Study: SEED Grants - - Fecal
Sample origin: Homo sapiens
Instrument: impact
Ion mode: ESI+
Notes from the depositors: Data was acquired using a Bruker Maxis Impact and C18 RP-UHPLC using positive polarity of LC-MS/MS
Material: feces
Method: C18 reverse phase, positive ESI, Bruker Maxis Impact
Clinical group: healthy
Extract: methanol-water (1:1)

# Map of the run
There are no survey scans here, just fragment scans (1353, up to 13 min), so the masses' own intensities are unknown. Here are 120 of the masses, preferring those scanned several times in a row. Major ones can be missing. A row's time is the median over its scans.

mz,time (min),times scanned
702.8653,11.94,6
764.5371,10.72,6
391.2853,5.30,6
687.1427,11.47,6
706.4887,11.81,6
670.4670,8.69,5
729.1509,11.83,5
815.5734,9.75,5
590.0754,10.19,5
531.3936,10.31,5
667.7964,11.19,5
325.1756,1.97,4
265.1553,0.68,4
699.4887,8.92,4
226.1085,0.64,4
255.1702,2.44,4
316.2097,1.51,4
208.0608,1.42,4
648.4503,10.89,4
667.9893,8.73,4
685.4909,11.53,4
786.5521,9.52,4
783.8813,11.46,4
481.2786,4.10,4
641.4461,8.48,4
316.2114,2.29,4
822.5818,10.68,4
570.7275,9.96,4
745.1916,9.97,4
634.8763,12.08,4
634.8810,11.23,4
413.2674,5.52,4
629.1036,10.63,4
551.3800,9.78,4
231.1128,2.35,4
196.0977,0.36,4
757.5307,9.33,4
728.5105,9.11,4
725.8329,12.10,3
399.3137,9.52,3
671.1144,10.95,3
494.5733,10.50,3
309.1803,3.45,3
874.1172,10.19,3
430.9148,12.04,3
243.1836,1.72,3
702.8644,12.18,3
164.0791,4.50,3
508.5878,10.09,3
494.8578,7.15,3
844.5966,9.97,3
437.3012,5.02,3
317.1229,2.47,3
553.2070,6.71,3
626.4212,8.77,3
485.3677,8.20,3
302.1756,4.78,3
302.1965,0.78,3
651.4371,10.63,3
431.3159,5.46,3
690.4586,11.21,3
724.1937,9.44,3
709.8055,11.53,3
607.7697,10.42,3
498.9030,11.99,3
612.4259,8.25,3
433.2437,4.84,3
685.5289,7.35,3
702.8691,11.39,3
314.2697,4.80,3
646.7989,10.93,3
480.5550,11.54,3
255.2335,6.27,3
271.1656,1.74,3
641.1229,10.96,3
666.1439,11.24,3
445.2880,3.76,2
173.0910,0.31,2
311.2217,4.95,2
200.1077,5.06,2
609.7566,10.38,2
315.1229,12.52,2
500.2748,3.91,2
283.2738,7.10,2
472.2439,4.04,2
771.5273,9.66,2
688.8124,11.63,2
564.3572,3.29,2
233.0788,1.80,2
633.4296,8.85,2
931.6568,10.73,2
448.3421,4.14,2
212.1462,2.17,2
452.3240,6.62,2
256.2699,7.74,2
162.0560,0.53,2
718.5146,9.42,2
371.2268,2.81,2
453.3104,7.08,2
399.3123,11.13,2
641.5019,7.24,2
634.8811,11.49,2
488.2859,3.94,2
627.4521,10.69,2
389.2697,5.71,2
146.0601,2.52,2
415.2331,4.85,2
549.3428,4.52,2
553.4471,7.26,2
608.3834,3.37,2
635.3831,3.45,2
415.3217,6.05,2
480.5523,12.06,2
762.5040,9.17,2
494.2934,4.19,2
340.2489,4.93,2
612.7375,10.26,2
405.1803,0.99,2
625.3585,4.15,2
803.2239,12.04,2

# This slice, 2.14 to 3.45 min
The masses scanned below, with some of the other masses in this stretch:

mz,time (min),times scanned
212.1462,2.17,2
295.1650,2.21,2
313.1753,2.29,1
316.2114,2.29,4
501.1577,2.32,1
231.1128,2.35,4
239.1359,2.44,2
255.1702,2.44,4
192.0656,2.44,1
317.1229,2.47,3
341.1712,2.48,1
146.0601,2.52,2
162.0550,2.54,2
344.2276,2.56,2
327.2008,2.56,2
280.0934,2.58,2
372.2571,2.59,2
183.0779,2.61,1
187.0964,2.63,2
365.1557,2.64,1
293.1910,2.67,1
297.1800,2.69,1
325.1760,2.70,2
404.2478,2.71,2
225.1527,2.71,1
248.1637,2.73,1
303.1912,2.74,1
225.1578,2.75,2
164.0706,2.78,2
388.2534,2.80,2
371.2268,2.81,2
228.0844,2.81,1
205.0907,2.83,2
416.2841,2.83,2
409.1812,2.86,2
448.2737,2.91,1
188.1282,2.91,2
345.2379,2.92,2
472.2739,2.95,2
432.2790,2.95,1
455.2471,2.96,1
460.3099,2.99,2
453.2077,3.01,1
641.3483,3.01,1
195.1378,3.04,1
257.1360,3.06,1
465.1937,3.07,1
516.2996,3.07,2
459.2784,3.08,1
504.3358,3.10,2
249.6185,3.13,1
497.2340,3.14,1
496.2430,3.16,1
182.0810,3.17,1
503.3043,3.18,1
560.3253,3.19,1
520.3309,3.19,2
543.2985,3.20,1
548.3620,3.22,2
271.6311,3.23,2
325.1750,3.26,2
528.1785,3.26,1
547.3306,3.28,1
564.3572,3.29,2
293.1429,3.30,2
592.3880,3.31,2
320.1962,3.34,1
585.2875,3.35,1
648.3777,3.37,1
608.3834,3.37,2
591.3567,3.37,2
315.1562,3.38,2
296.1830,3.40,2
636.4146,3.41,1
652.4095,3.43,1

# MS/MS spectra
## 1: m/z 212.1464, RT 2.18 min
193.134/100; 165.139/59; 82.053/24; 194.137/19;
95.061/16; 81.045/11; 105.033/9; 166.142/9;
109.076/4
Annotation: Best ion formula, uncertain: C11H19N2O2+. What was isolated is the M+1 isotope of that ion. Confidence 0.65.

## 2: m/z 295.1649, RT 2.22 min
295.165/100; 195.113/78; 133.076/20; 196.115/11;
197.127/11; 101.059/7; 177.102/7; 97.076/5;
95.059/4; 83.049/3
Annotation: Composition C15H23N2O4+; not identified further. A better scan would help confirm this. Confidence 0.91.
Assigned peaks:
- 83.049 C5H7O+
- 95.059 C5H7N2+
- 97.076 C5H9N2+
- 101.059 C5H9O2+
- 133.076 C8H9N2+
- 177.102 C10H13N2O+
- 195.113 C10H15N2O2+
- 197.127 C10H17N2O2+
- 295.165 C15H23N2O4+ (precursor)

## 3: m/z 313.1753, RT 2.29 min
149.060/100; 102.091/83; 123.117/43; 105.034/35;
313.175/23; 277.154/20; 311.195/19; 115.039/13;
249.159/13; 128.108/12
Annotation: Losses from the precursor: 2 H2O to 277.154, CH2O2 + H2O to 249.159. Formula candidates: C15H25N2O5+, score 0.86. The first would be C15H24N2O5 as [M+H]+. Assuming C15H25N2O5+: peaks explained: 277.154 C15H21N2O3+, 249.159 C14H21N2O2+, 149.060 C9H9O2+, 128.108 C7H14NO+, 123.117 C9H15+, 115.039 C5H7O3+, 105.034 C7H5O+, 102.091 C5H12NO+. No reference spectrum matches.

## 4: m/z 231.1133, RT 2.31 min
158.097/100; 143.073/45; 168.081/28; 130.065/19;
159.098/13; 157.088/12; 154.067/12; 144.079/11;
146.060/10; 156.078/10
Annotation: [M+H]+ of Tetrahydroharman-3-carboxylic acid (C13H14N2O2); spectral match. CC1NC(C(=O)O)Cc2c1[nH]c1ccccc21 No standard was run, so an isomer is possible.
Assigned peaks:
- 130.065 C9H8N+ indolylmethyl (quinolinium)
- 146.060 C9H8NO+
- 154.067 C11H8N+
- 158.097 C11H12N+
- 168.081 C12H10N+

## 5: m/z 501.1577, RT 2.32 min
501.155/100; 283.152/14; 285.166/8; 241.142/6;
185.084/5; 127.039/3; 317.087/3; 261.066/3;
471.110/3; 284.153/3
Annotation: Tentatively Kelampayoside A, COc1cc(OC2OC(COC3OCC(O)(CO)C3O)C(O)C(O)C2O)cc(OC)c1OC or a related isomer (C20H30O13, [M+Na]+). A better scan would help confirm this. Confidence 0.52.
Assigned peaks:
- 127.039 C6H7O3+
- 283.152 C13H24NaO5+
- 285.166 C13H26NaO5+
- 471.110 C18H24NaO13+
- 501.155 C20H30NaO13+ (precursor)

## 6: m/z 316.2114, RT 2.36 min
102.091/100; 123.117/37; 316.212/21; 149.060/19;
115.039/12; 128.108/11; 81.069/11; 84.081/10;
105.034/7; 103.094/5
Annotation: Likely formula C16H29NO5 ([M+H]+, ion C16H30NO5+). Confidence 0.89. Class: Fatty Acyls.
Assigned peaks:
- 81.069 C6H9+
- 84.081 C5H10N+
- 102.091 C5H12NO+
- 105.034 C7H5O+
- 115.039 C5H7O3+
- 123.117 C9H15+
- 128.108 C7H14NO+
- 149.060 C9H9O2+
- 316.212 C16H30NO5+ (precursor)
Candidates for C16H29NO5 [M+H]+, with the chance of each:
- COC(=O)CCC(=O)OCCN1C(C)(C)CC(O)CC1(C)C (0.11)
- CC1(C)CC(OC(=O)CCCC(=O)O)CC(C)(C)N1CCO (in silico) (0.03)
- COC(=O)CCC(=O)OC1CC(C)(C)N(CCO)C(C)(C)C1 (in silico) (0.03)
- other (0.83)

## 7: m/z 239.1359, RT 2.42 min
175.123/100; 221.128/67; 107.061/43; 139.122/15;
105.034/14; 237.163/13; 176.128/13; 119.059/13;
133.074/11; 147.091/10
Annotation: Formula candidates: C10H20N2NaO3+, score 0.10. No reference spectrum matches.

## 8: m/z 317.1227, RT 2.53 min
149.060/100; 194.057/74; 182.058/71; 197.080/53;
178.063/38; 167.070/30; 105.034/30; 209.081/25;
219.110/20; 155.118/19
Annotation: Likely formula C14H20O8 ([M+H]+, ion C14H21O8+). A better scan would help confirm this. Confidence 0.79.
Assigned peaks:
- 105.034 C7H5O+
- 149.060 C9H9O2+
- 167.070 C9H11O3+
- 197.080 C10H13O4+
- 209.081 C11H13O4+

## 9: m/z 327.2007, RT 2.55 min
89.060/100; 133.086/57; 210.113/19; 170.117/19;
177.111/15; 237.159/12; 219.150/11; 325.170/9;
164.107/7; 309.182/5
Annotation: Likely heptaethylene glycol, OCCOCCOCCOCCOCCOCCOCCO (C14H30O8, [M+H]+). Confidence 0.89.
Assigned peaks:
- 89.060 C4H9O2+
- 133.086 C6H13O3+
- 177.111 C8H17O4+
Candidates for C14H30O8 [M+H]+, with the chance of each:
- heptaethylene glycol, OCCOCCOCCOCCOCCOCCOCCO (0.89)
- other (0.11)

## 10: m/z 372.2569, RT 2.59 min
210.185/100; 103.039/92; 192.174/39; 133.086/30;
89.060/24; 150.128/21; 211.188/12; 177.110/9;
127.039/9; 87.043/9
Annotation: Fragments with one fitting formula: 103.039 C4H7O3+, 89.060 C4H9O2+, 87.043 C4H7O2+. No formula scored well. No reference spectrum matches.

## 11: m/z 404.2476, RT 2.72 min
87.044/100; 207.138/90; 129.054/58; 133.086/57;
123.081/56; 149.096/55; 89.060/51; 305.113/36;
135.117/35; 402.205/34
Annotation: Fragments with one fitting formula: 89.060 C4H9O2+, 87.044 C4H7O2+. Formula candidates: C20H38NO5S+, score 0.42. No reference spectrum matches.

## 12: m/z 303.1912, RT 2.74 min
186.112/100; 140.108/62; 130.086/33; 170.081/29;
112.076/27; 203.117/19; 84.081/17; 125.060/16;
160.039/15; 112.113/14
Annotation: Fragments with one fitting formula: 112.113 C7H14N+, 84.081 C5H10N+. Formula candidates: C14H27N2O5+, score 0.38. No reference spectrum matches.

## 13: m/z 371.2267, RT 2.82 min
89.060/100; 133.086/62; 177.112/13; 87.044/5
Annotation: Best structure, with high confidence: Octaethylene glycol, OCCOCCOCCOCCOCCOCCOCCOCCO (C16H34O9, [M+H]+). Confidence 0.92.
Assigned peaks:
- 87.044 C4H7O2+
- 89.060 C4H9O2+
- 133.086 C6H13O3+
- 177.112 C8H17O4+
Candidates for C16H34O9 [M+H]+, with the chance of each:
- Octaethylene glycol, OCCOCCOCCOCCOCCOCCOCCOCCO (0.92)
- other (0.08)

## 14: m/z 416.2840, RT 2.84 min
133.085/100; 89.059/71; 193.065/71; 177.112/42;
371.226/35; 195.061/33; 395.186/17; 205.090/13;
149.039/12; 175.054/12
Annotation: Likely formula C18H38O9 ([M+NH4]+, ion C18H42NO9+). Confidence 0.77.
Assigned peaks:
- 89.059 C4H9O2+
- 133.085 C6H13O3+
- 177.112 C8H17O4+
- 371.226 C16H35O9+
Candidates for C18H38O9 [M+NH4]+, with the chance of each:
- 3,6,9,12,15,18,21,24-octaoxahexacosan-1-ol, CCOCCOCCOCCOCCOCCOCCOCCOCCO (0.41)
- other (0.59)

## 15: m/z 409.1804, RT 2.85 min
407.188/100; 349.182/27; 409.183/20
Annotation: Elutes with scan 13, and together they fit one molecule, C16H34O9, as [M+H]+ there and [M+K]+ here. Going by this scan only: Best ion formula, uncertain: C19H30NaO8+. A better scan would help confirm this. Some main peaks are unassigned, so the spectrum may be mixed.

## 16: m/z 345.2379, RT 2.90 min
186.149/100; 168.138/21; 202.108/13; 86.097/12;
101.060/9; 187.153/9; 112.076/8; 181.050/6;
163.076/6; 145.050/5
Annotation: Likely formula C17H32N2O5 ([M+H]+, ion C17H33N2O5+). Confidence 0.76. Class: Carboxylic acids and derivatives.
Assigned peaks:
- 86.097 C5H12N+
- 101.060 C5H9O2+
- 112.076 C6H10NO+
- 145.050 C6H9O4+
- 163.076 C10H11O2+
- 168.138 C10H18NO+
- 181.050 C9H9O4+
- 186.149 C10H20NO2+
- 202.108 C9H16NO4+

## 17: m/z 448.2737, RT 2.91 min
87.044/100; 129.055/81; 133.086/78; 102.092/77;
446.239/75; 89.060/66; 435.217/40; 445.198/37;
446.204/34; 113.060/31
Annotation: Fragments with one fitting formula: 89.060 C4H9O2+, 87.044 C4H7O2+. No formula scored well. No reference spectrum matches.

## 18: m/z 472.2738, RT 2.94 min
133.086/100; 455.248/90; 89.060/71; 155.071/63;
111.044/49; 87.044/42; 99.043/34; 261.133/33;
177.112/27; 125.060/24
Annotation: Likely formula C20H38O11 ([M+NH4]+, ion C20H42NO11+). Confidence 0.89.
Assigned peaks:
- 87.044 C4H7O2+
- 89.060 C4H9O2+
- 99.043 C5H7O2+
- 111.044 C6H7O2+
- 125.060 C7H9O2+
- 133.086 C6H13O3+
- 155.071 C8H11O3+
- 177.112 C8H17O4+
- 455.248 C20H39O11+
Candidates for C20H38O11 [M+NH4]+, with the chance of each:
- OCCOCCOCCOCCOC=COC=COCCOCCOCCOCCO (in silico) (0.06)
- OCCOCCOCCOCCOC1COC2C(OCCOCCOCCO)COC12 (in silico) (0.04)
- other (0.90)

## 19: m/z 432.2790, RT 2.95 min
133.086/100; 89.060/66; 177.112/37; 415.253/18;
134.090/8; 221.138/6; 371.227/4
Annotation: Likely Nonaethylene glycol, OCCOCCOCCOCCOCCOCCOCCOCCOCCO (C18H38O10, [M+NH4]+). Confidence 0.87. Class: Organooxygen compounds.
Assigned peaks:
- 89.060 C4H9O2+
- 133.086 C6H13O3+
- 177.112 C8H17O4+
- 221.138 C10H21O5+
- 371.227 C16H35O9+
- 415.253 C18H39O10+
Candidates for C18H38O10 [M+NH4]+, with the chance of each:
- Nonaethylene glycol, OCCOCCOCCOCCOCCOCCOCCOCCOCCO (0.87)
- other (0.13)

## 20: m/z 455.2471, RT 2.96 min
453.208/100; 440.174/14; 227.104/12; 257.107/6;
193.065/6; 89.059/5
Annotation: Appears at about the same time as scan 18, and together they fit one molecule, C20H38O11, as [M+NH4]+ there and [M+H]+ here. So this ion is probably C20H39O11+.

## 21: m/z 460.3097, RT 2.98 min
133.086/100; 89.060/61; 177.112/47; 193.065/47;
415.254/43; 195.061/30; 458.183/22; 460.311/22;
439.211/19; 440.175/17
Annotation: Likely formula C20H42O10 ([M+NH4]+, ion C20H46NO10+). Confidence 0.83. Class: Organooxygen compounds.
Assigned peaks:
- 89.060 C4H9O2+
- 133.086 C6H13O3+
- 177.112 C8H17O4+
- 415.254 C18H39O10+
- 460.311 C20H46NO10+ (precursor)
Candidates for C20H42O10 [M+NH4]+, with the chance of each:
- PEG-10EO, CCOCCOCCOCCOCCOCCOCCOCCOCCOCCO (0.54)
- other (0.46)

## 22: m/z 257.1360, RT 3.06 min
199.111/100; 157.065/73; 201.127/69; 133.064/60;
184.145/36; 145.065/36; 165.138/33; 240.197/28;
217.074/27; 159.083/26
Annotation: No formula scored well. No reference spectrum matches.

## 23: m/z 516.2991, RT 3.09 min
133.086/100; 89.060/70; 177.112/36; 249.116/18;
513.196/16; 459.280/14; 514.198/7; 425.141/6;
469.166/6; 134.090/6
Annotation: Likely formula C22H42O12 ([M+NH4]+, ion C22H46NO12+). A better scan would help confirm this. Confidence 0.85.
Assigned peaks:
- 89.060 C4H9O2+
- 133.086 C6H13O3+
- 177.112 C8H17O4+
- 459.280 C20H43O11+
Candidates for C22H42O12 [M+NH4]+, with the chance of each:
- OCCOCCOCCOCCOC1COC2C(OCCOCCOCCOCCO)COC12 (0.28)
- O=C(CCCCC(=O)OCCOCCOCCOCCO)OCCOCCOCCOCCO (0.13)
- other (0.59)

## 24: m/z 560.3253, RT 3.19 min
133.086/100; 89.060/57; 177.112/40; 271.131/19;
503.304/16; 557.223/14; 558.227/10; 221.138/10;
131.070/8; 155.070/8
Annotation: Best ion formula, uncertain: C24H50NO13+. A better scan would help confirm this. Confidence 0.75.
Assigned peaks:
- 89.060 C4H9O2+
- 131.070 C6H11O3+
- 133.086 C6H13O3+
- 155.070 C8H11O3+
- 177.112 C8H17O4+
- 221.138 C10H21O5+
- 503.304 C22H47O12+

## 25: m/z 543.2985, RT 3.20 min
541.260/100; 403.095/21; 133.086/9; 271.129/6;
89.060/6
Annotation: Best ion formula, uncertain: C24H47O13+. A better scan would help confirm this. Some main peaks are unassigned, so the spectrum may be mixed.

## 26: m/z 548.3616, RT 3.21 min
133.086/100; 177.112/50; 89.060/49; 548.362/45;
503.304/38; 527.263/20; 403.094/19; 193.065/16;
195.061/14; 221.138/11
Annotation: Likely formula C24H50O12 ([M+NH4]+, ion C24H54NO12+). Confidence 0.74. Class: Organooxygen compounds. A better scan would help confirm this.
Assigned peaks:
- 89.060 C4H9O2+
- 133.086 C6H13O3+
- 177.112 C8H17O4+
- 193.065 C14H9O+
- 221.138 C10H21O5+
- 503.304 C22H47O12+
- 548.362 C24H54NO12+ (precursor)
Candidates for C24H50O12 [M+NH4]+, with the chance of each:
- CCOCCOCCOCCOCCOCCOCCOCCOCCOCCOCCOCCO (in silico) (0.12)
- other (0.88)

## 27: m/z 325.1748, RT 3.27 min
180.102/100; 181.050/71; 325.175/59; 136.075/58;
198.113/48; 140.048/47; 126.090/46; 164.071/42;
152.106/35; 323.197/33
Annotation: Best ion formula, uncertain: C16H25N2O5+. The call may need more than this one scan. Confidence 0.66.
Assigned peaks:
- 126.090 C7H12NO+
- 136.075 C8H10NO+
- 164.071 C9H10NO2+
- 180.102 C10H14NO2+
- 181.050 C9H9O4+
- 198.113 C10H16NO3+
- 325.175 C16H25N2O5+ (precursor)

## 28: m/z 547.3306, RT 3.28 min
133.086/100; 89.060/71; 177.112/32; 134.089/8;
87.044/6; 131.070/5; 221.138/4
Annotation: Likely dodecaethylene glycol, OCCOCCOCCOCCOCCOCCOCCOCCOCCOCCOCCOCCO (C24H50O13, [M+H]+). Confidence 0.83. Class: Organooxygen compounds.
Assigned peaks:
- 87.044 C4H7O2+
- 89.060 C4H9O2+
- 131.070 C6H11O3+
- 133.086 C6H13O3+
- 177.112 C8H17O4+
- 221.138 C10H21O5+
Candidates for C24H50O13 [M+H]+, with the chance of each:
- dodecaethylene glycol, OCCOCCOCCOCCOCCOCCOCCOCCOCCOCCOCCOCCO (0.83)
- other (0.17)

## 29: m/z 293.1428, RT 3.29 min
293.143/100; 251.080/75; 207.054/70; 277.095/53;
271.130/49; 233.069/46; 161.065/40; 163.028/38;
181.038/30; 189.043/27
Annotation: Probably not a sample metabolite as such: calcium adduct ion, CaC15H25O3+. Confidence 0.55.

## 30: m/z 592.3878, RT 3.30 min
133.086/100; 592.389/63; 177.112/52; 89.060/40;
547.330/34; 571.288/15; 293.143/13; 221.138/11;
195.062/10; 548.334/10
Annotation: Likely formula C26H54O13 ([M+NH4]+, ion C26H58NO13+). Confidence 0.74. Class: Organooxygen compounds.
Assigned peaks:
- 89.060 C4H9O2+
- 133.086 C6H13O3+
- 177.112 C8H17O4+
- 221.138 C10H21O5+
- 547.330 C24H51O13+
- 592.389 C26H58NO13+ (precursor)

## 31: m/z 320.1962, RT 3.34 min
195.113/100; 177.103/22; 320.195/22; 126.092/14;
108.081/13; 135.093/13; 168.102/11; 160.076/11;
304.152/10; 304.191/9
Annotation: Formula candidates: C17H26N3O3+, score 0.27. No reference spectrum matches.

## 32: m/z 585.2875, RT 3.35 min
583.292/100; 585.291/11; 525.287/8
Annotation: Elutes with scan 28, and the two masses fit one molecule, C24H50O13, as [M+H]+ there and [M+K]+ here. The ion is then C24H50KO13+.

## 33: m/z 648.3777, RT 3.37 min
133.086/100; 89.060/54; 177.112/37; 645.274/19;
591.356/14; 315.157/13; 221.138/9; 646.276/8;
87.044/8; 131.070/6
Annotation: Likely formula C28H54O15 ([M+NH4]+, ion C28H58NO15+). Confidence 0.88.
Assigned peaks:
- 87.044 C4H7O2+
- 89.060 C4H9O2+
- 131.070 C6H11O3+
- 133.086 C6H13O3+
- 177.112 C8H17O4+
- 221.138 C10H21O5+
- 591.356 C26H55O14+
Candidates for C28H54O15 [M+NH4]+, with the chance of each:
- O=C(O)CCCCC(=O)OCCOCCOCCOCCOCCOCCOCCOCCOCCOCCOCCO (0.12)
- O=C(CCCCC(=O)OCCOCCOCCOCCOCCOCCO)OCCOCCOCCOCCOCCO (in silico) (0.05)
- OCCOCCOCCOCCOCCOCCOC1COC2C(OCCOCCOCCOCCOCCO)COC12 (in silico) (0.05)
- other (0.78)

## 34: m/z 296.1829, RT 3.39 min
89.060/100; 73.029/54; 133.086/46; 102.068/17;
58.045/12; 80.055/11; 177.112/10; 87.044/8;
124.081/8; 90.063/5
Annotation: Formula candidates: C16H26NO4+, score 0.75. The first would be C16H25NO4 as [M+H]+. Assuming C16H26NO4+: assigned ions: 87.044 C4H7O2+, 73.029 C3H5O2+. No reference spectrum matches.

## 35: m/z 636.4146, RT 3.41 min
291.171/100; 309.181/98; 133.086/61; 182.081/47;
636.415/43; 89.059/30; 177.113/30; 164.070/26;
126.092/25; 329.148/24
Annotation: Fragments with one fitting formula: 89.059 C4H9O2+. No formula scored well. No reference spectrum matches.

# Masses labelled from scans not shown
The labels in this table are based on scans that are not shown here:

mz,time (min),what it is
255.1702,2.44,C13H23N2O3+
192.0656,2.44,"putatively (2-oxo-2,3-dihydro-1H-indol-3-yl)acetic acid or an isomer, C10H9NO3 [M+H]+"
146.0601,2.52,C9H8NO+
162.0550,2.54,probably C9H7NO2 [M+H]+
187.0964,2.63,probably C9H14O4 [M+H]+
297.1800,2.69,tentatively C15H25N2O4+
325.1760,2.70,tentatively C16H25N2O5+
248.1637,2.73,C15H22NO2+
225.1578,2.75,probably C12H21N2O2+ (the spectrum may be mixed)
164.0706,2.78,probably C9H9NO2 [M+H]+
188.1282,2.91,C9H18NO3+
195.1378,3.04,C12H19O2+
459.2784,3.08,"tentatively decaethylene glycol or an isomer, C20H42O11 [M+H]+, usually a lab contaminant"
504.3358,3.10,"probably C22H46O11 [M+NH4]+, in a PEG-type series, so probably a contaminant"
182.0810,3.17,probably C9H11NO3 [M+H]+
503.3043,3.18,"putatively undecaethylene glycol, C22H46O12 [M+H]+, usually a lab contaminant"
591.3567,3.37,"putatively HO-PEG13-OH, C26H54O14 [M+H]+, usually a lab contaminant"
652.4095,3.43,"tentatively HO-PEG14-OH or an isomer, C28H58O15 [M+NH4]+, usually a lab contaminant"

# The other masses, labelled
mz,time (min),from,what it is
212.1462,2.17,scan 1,perhaps an isotope peak of C11H19N2O2+
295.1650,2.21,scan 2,probably C15H23N2O4+
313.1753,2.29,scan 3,not assigned
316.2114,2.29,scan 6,probably C16H29NO5 [M+H]+
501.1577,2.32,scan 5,"tentatively Kelampayoside A or an isomer, C20H30O13 [M+Na]+"
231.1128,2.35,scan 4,"putatively Tetrahydroharman-3-carboxylic acid, C13H14N2O2 [M+H]+"
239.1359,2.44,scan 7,not assigned
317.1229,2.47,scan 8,probably C14H20O8 [M+H]+
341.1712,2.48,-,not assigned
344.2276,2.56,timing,"probably [M+NH4]+ of the molecule that gives 327.2008 (likely heptaethylene glycol), usually a lab contaminant"
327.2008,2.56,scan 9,"likely heptaethylene glycol, C14H30O8 [M+H]+, usually a lab contaminant"
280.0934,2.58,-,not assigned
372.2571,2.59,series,"probably an ethoxylated polymer, in a series 44.026 Da apart in neutral mass"
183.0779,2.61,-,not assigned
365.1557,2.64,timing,"probably [M+K]+ of the molecule that gives 327.2008 (likely heptaethylene glycol), usually a lab contaminant"
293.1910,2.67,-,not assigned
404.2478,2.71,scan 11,not assigned
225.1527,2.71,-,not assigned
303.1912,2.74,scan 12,not assigned
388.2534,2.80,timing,"probably [M+NH4]+ of the molecule that gives 371.2268 (Octaethylene glycol), usually a lab contaminant"
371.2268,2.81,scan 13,"Octaethylene glycol, C16H34O9 [M+H]+, usually a lab contaminant"
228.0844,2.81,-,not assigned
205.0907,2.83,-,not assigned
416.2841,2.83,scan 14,"probably C18H38O9 [M+NH4]+, in a PEG-type series, so probably a contaminant"
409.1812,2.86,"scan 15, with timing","tentatively C19H30NaO8+ (the spectrum may be mixed), though it may just be [M+K]+ of the molecule that gives 371.2268 (Octaethylene glycol), usually a lab contaminant"
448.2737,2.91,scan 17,not assigned
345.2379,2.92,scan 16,probably C17H32N2O5 [M+H]+
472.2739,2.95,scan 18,"probably C20H38O11 [M+NH4]+, in a PEG-type series, so probably a contaminant"
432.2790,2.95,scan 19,"likely Nonaethylene glycol, C18H38O10 [M+NH4]+, usually a lab contaminant"
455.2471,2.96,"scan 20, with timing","probably [M+H]+ of the molecule that gives 472.2739 (C20H38O11), in a PEG-type series, so probably a contaminant"
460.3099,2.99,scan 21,"probably C20H42O10 [M+NH4]+, in a PEG-type series, so probably a contaminant"
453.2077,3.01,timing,"probably [M+K]+ of the molecule that gives 432.2790 (likely Nonaethylene glycol), usually a lab contaminant"
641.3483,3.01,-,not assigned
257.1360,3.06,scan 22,not assigned
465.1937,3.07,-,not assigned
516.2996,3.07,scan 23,"probably C22H42O12 [M+NH4]+, in a PEG-type series, so probably a contaminant"
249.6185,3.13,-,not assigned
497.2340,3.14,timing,"probably [M+K]+ of the molecule that gives 459.2784 (tentatively decaethylene glycol or an isomer), usually a lab contaminant"
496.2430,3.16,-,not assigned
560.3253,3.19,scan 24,"tentatively C24H50NO13+, in a PEG-type series, so probably a contaminant"
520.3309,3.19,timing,"probably [M+NH4]+ of the molecule that gives 503.3043 (putatively undecaethylene glycol), usually a lab contaminant"
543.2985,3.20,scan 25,tentatively C24H47O13+ (the spectrum may be mixed)
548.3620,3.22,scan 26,"probably C24H50O12 [M+NH4]+, in a PEG-type series, so probably a contaminant"
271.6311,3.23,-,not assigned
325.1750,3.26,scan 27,tentatively C16H25N2O5+
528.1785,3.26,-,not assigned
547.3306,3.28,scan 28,"likely dodecaethylene glycol, C24H50O13 [M+H]+, usually a lab contaminant"
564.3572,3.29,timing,"probably [M+NH4]+ of the molecule that gives 547.3306 (likely dodecaethylene glycol), usually a lab contaminant"
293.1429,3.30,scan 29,probably a calcium adduct ion
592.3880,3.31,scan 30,"probably C26H54O13 [M+NH4]+, in a PEG-type series, so probably a contaminant"
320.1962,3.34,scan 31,not assigned
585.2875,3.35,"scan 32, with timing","probably [M+K]+ of the molecule that gives 547.3306 (likely dodecaethylene glycol), usually a lab contaminant"
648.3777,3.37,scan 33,"probably C28H54O15 [M+NH4]+, in a PEG-type series, so probably a contaminant"
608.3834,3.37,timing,"probably [M+NH4]+ of the molecule that gives 591.3567 (putatively HO-PEG13-OH), usually a lab contaminant"
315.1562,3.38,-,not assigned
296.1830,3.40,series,"probably an ethoxylated polymer, in a series 44.026 Da apart in neutral mass"
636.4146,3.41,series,"probably an ethoxylated polymer, in a series 44.026 Da apart in neutral mass"

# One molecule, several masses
- At 2.56 min, 3 masses probably come from one molecule, likely heptaethylene glycol (C14H30O8), usually a lab contaminant: 327.2008 [M+H]+, 344.2276 [M+NH4]+ and 365.1557 [M+K]+.
- At 2.81 min, 2 masses probably come from one molecule, Octaethylene glycol (C16H34O9), usually a lab contaminant: 371.2268 [M+H]+ and 388.2534 [M+NH4]+.
- At 2.95 min, 2 masses probably come from one molecule, C20H38O11, in a PEG-type series, so probably a contaminant: 472.2739 [M+NH4]+ and 455.2471 [M+H]+.
- At 2.95 min, 2 masses probably come from one molecule, likely Nonaethylene glycol (C18H38O10), usually a lab contaminant: 432.2790 [M+NH4]+ and 453.2077 [M+K]+.
- At 3.08 min, 2 masses probably come from one molecule, tentatively decaethylene glycol or an isomer (C20H42O11), usually a lab contaminant: 459.2784 [M+H]+ and 497.2340 [M+K]+.
- At 3.18 min, 2 masses probably come from one molecule, putatively undecaethylene glycol (C22H46O12), usually a lab contaminant: 503.3043 [M+H]+ and 520.3309 [M+NH4]+.
- At 3.28 min, 3 masses probably come from one molecule, likely dodecaethylene glycol (C24H50O13), usually a lab contaminant: 547.3306 [M+H]+, 564.3572 [M+NH4]+ and 585.2875 [M+K]+.
- At 3.37 min, 2 masses probably come from one molecule, putatively HO-PEG13-OH (C26H54O14), usually a lab contaminant: 591.3567 [M+H]+ and 608.3834 [M+NH4]+.